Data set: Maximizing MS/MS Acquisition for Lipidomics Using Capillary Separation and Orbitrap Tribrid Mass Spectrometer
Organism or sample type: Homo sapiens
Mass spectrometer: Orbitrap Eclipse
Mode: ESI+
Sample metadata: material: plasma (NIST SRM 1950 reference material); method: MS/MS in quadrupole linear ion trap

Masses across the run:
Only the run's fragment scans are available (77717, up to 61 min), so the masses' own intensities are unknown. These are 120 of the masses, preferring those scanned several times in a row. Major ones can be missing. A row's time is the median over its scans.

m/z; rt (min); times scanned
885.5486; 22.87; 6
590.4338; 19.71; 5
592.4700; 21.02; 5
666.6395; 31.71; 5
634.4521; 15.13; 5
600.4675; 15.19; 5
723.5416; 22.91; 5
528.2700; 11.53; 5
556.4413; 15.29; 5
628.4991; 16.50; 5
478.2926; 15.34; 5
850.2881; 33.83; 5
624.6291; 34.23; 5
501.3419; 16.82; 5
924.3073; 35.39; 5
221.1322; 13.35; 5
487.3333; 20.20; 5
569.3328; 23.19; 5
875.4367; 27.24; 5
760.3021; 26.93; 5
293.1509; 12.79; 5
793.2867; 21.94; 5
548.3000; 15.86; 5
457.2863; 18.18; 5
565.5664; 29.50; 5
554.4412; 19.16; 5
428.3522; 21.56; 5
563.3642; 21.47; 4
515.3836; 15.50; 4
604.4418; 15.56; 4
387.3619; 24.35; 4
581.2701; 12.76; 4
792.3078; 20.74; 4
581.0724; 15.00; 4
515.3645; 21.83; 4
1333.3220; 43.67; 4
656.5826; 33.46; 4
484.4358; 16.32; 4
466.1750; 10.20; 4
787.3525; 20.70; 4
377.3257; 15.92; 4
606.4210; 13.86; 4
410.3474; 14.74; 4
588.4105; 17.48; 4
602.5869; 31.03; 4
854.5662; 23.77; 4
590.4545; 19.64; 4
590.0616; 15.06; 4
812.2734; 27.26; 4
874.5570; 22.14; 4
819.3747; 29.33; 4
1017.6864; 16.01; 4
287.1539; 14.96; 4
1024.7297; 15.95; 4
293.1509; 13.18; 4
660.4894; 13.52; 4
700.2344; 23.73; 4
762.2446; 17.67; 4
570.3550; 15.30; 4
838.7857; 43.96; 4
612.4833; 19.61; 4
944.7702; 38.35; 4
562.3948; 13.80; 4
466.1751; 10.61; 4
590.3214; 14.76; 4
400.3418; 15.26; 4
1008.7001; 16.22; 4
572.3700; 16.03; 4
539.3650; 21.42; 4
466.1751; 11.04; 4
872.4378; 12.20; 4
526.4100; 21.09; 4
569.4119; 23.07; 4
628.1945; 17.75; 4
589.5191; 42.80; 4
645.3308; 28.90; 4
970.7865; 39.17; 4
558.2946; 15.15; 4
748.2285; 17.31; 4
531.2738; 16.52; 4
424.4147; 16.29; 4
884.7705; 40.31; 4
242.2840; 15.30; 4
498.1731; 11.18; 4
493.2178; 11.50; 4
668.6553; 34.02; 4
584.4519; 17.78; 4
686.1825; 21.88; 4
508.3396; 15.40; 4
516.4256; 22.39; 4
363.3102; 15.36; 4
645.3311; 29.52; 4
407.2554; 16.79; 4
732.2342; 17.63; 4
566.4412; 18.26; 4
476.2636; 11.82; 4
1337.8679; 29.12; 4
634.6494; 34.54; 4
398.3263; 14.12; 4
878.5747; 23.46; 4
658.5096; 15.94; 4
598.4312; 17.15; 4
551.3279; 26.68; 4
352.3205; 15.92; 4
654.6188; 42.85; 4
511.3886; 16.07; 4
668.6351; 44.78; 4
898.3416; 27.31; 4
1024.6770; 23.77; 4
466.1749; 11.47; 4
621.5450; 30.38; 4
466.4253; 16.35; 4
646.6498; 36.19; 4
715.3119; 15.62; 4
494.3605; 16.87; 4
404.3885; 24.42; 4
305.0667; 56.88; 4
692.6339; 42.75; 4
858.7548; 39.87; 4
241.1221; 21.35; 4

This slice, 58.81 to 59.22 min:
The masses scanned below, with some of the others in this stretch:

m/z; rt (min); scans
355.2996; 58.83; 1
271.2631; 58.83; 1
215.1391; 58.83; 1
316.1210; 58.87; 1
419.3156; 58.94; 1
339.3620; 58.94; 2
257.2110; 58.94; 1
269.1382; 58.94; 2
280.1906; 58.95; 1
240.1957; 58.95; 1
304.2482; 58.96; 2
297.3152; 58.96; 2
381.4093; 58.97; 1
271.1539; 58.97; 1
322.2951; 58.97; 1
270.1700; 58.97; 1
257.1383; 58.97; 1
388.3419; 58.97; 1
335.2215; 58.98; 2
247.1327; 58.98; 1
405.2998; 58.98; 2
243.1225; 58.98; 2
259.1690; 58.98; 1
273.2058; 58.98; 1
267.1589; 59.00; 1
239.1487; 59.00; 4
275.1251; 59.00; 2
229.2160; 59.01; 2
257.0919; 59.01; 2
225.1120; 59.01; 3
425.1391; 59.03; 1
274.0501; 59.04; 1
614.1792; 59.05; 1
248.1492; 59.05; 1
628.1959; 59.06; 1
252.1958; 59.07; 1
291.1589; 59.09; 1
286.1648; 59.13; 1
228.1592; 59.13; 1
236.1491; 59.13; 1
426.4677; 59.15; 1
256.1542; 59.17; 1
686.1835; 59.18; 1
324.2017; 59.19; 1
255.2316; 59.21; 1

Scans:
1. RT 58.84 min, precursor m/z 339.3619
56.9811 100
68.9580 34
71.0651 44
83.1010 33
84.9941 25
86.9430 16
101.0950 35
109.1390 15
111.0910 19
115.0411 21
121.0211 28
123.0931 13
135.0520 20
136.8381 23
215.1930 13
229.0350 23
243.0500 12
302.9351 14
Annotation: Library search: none. Formula: undetermined.

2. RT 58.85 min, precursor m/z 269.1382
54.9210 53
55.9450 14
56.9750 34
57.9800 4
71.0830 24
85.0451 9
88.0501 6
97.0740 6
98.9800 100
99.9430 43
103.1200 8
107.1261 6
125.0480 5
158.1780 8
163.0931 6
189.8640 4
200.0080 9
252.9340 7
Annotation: Tentative composition C14H21O5+. Another ion of the same compound would help confirm this. Some main peaks are unassigned, so the spectrum may be mixed.

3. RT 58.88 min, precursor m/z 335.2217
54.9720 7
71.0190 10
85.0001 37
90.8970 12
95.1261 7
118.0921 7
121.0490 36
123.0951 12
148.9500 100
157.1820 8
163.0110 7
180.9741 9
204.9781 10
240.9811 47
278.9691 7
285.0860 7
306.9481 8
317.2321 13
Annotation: Tentative composition C20H31O4+.

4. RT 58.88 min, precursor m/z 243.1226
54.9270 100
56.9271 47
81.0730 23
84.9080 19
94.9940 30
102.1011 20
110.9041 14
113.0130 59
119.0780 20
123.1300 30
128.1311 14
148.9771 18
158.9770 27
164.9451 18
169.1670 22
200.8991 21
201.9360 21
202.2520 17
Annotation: Tentative composition C12H19O5+. Another ion of the same compound would help confirm this. Some main peaks are unassigned, so the spectrum may be mixed.

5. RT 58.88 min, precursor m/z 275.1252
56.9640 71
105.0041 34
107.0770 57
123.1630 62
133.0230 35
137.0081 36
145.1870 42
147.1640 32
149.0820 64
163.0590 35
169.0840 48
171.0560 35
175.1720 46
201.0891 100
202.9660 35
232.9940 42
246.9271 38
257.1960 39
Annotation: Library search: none. Formula: undetermined.

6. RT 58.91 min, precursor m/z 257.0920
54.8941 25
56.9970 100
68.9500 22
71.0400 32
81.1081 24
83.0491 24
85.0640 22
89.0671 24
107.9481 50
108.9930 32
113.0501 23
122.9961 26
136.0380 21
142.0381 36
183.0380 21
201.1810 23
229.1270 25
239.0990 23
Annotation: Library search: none. Formula: undetermined.

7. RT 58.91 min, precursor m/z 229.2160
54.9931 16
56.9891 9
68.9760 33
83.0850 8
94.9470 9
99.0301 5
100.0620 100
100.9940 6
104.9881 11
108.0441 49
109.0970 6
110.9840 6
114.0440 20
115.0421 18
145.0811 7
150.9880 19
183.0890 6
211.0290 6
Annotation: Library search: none. Formula: undetermined.

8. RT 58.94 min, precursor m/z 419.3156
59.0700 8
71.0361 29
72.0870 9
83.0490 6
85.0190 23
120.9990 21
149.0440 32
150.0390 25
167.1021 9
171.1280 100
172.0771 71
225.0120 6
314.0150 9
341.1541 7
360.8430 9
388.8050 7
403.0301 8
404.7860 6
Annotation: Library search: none. Formula: undetermined.

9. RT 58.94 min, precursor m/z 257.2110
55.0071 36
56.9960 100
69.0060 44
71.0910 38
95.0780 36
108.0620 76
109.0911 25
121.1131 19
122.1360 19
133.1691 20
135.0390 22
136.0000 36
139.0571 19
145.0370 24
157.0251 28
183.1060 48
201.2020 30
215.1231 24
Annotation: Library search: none. Formula: undetermined.

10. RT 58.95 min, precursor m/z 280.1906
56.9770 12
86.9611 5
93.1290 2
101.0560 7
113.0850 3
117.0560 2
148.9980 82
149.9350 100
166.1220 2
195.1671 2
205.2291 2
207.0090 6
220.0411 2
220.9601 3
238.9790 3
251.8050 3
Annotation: Tentative composition C16H26NO3+. Some main peaks are unassigned, so the spectrum may be mixed.

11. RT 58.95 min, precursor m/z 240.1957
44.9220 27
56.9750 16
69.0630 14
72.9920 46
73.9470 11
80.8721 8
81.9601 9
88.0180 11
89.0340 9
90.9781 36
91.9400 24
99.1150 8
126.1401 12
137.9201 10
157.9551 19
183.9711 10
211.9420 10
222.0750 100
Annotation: Tentative composition C14H26NO2+. Some main peaks are unassigned, so the spectrum may be mixed.

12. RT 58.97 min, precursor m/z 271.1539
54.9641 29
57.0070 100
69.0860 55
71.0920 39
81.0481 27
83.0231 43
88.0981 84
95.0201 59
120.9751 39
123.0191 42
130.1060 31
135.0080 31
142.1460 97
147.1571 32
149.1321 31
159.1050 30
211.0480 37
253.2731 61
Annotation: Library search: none. Formula: undetermined.

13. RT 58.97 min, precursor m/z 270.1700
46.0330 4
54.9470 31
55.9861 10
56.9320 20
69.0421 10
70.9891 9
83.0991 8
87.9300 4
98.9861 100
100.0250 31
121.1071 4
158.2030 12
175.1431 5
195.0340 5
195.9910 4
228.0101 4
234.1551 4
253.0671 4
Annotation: Tentative composition C14H24NO4+. Another ion of the same compound would help confirm this. Some main peaks are unassigned, so the spectrum may be mixed.

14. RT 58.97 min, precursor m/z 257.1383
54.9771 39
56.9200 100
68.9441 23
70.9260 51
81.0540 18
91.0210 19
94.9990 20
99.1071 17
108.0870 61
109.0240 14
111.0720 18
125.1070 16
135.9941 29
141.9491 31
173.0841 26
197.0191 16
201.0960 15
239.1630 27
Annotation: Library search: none. Formula: undetermined.

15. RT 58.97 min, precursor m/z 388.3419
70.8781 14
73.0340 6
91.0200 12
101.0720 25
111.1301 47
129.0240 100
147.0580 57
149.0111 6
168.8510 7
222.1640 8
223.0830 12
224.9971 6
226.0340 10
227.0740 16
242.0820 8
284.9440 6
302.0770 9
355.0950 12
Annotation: Tentative composition C22H46NO4+. A better scan would help confirm this. Some main peaks are unassigned, so the spectrum may be mixed.

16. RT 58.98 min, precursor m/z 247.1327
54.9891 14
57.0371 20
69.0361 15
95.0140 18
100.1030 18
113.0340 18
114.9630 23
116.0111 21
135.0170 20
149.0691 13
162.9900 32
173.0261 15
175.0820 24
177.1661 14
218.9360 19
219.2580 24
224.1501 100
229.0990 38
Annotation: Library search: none. Formula: undetermined.

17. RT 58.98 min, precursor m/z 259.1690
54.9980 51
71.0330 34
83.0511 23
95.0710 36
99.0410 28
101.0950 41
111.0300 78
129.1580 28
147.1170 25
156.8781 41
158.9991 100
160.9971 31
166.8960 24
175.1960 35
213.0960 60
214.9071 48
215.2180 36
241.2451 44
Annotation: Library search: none. Formula: undetermined.

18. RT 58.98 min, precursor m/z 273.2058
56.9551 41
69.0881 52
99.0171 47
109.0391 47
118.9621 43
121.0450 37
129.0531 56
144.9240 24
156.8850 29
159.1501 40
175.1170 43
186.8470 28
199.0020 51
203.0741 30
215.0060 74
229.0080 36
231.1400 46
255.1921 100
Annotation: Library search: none. Formula: undetermined.

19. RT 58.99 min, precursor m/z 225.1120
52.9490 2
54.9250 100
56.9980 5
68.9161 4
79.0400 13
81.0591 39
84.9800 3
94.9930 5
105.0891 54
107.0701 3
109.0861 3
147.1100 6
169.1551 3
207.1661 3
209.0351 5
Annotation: The ion is C12H17O4+. A better scan would help confirm this.

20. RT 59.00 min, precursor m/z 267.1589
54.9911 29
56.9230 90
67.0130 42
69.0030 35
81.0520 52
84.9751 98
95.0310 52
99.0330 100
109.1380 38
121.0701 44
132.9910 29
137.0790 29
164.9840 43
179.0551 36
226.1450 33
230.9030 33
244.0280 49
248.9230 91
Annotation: Tentative composition C15H23O4+. Another ion of the same compound would help confirm this. Some main peaks are unassigned, so the spectrum may be mixed.

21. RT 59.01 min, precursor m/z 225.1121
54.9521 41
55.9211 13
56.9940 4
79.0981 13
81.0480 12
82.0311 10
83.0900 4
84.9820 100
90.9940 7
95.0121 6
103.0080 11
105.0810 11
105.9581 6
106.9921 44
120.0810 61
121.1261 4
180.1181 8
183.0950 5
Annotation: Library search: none. Formula: undetermined.

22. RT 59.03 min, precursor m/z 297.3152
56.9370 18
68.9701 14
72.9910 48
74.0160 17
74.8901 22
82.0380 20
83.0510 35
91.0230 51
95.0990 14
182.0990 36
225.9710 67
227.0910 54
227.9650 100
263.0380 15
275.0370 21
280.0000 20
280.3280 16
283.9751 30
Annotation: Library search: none. Formula: undetermined.

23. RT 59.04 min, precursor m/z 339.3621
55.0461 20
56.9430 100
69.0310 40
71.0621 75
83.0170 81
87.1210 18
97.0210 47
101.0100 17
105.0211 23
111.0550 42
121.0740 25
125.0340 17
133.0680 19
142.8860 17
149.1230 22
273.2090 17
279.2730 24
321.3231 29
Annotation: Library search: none. Formula: undetermined.

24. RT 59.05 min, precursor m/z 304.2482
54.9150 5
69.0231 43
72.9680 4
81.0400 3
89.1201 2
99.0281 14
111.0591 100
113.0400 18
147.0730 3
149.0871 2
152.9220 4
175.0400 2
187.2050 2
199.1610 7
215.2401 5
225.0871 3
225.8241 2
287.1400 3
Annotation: Tentative composition C16H34NO4+. A better scan would help confirm this. Some main peaks are unassigned, so the spectrum may be mixed.

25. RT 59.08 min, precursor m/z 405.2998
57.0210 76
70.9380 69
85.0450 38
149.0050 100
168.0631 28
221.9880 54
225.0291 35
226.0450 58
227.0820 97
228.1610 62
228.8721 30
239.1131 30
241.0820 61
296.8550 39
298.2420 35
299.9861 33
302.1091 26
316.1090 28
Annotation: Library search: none. Formula: undetermined.

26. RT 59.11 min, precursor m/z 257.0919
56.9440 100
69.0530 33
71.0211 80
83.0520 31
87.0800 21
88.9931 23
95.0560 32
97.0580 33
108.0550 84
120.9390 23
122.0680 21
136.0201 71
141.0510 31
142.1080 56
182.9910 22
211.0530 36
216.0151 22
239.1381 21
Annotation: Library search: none. Formula: undetermined.

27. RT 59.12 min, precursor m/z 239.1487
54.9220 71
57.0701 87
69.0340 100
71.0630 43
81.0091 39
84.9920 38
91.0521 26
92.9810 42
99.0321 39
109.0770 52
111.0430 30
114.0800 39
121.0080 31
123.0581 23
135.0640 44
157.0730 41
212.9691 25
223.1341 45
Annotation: Tentative composition C10H23O6+. Some main peaks are unassigned, so the spectrum may be mixed.

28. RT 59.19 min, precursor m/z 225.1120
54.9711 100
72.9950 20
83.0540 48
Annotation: The ion is C12H17O4+. A better scan would help confirm this. Some main peaks are unassigned, so the spectrum may be mixed.

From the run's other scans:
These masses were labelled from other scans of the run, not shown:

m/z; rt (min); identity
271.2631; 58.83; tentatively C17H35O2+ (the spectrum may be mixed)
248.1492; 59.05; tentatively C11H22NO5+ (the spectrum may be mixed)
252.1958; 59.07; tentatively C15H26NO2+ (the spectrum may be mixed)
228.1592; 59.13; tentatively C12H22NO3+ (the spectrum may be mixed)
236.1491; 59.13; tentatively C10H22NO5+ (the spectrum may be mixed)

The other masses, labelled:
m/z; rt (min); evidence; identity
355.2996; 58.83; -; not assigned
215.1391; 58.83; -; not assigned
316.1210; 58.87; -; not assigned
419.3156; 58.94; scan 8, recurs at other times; not assigned (perhaps background, or a peak's tail)
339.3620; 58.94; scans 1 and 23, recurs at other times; not assigned (perhaps background, or a peak's tail)
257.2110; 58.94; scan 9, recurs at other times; not assigned (perhaps background, or a peak's tail)
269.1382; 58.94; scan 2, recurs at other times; tentatively C14H21O5+ (the spectrum may be mixed) (perhaps background, or a peak's tail)
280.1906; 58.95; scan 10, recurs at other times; tentatively C16H26NO3+ (the spectrum may be mixed) (perhaps background, or a peak's tail)
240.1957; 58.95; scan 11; tentatively C14H26NO2+ (the spectrum may be mixed)
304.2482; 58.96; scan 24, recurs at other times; tentatively C16H34NO4+ (the spectrum may be mixed) (perhaps background, or a peak's tail)
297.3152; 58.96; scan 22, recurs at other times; not assigned (perhaps background, or a peak's tail)
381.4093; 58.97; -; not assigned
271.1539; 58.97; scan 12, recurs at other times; not assigned (perhaps background, or a peak's tail)
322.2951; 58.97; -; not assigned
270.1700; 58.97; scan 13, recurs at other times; tentatively C14H24NO4+ (the spectrum may be mixed) (perhaps background, or a peak's tail)
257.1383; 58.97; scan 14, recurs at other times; not assigned (perhaps background, or a peak's tail)
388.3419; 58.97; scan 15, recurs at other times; tentatively C22H46NO4+ (the spectrum may be mixed) (perhaps background, or a peak's tail)
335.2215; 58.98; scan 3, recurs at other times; tentatively C20H31O4+ (perhaps background, or a peak's tail)
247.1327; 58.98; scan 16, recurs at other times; not assigned (perhaps background, or a peak's tail)
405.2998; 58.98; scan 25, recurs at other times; not assigned (perhaps background, or a peak's tail)
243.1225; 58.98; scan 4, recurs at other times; tentatively C12H19O5+ (the spectrum may be mixed) (perhaps background, or a peak's tail)
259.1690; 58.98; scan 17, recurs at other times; not assigned (perhaps background, or a peak's tail)
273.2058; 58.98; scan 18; not assigned
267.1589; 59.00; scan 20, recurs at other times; tentatively C15H23O4+ (the spectrum may be mixed) (perhaps background, or a peak's tail)
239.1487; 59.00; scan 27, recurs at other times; tentatively C10H23O6+ (the spectrum may be mixed) (perhaps background, or a peak's tail)
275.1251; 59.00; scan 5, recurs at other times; not assigned (perhaps background, or a peak's tail)
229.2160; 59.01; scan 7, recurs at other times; not assigned (perhaps background, or a peak's tail)
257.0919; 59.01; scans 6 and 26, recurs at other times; not assigned (perhaps background, or a peak's tail)
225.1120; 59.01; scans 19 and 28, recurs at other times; probably C12H17O4+ (perhaps background, or a peak's tail)
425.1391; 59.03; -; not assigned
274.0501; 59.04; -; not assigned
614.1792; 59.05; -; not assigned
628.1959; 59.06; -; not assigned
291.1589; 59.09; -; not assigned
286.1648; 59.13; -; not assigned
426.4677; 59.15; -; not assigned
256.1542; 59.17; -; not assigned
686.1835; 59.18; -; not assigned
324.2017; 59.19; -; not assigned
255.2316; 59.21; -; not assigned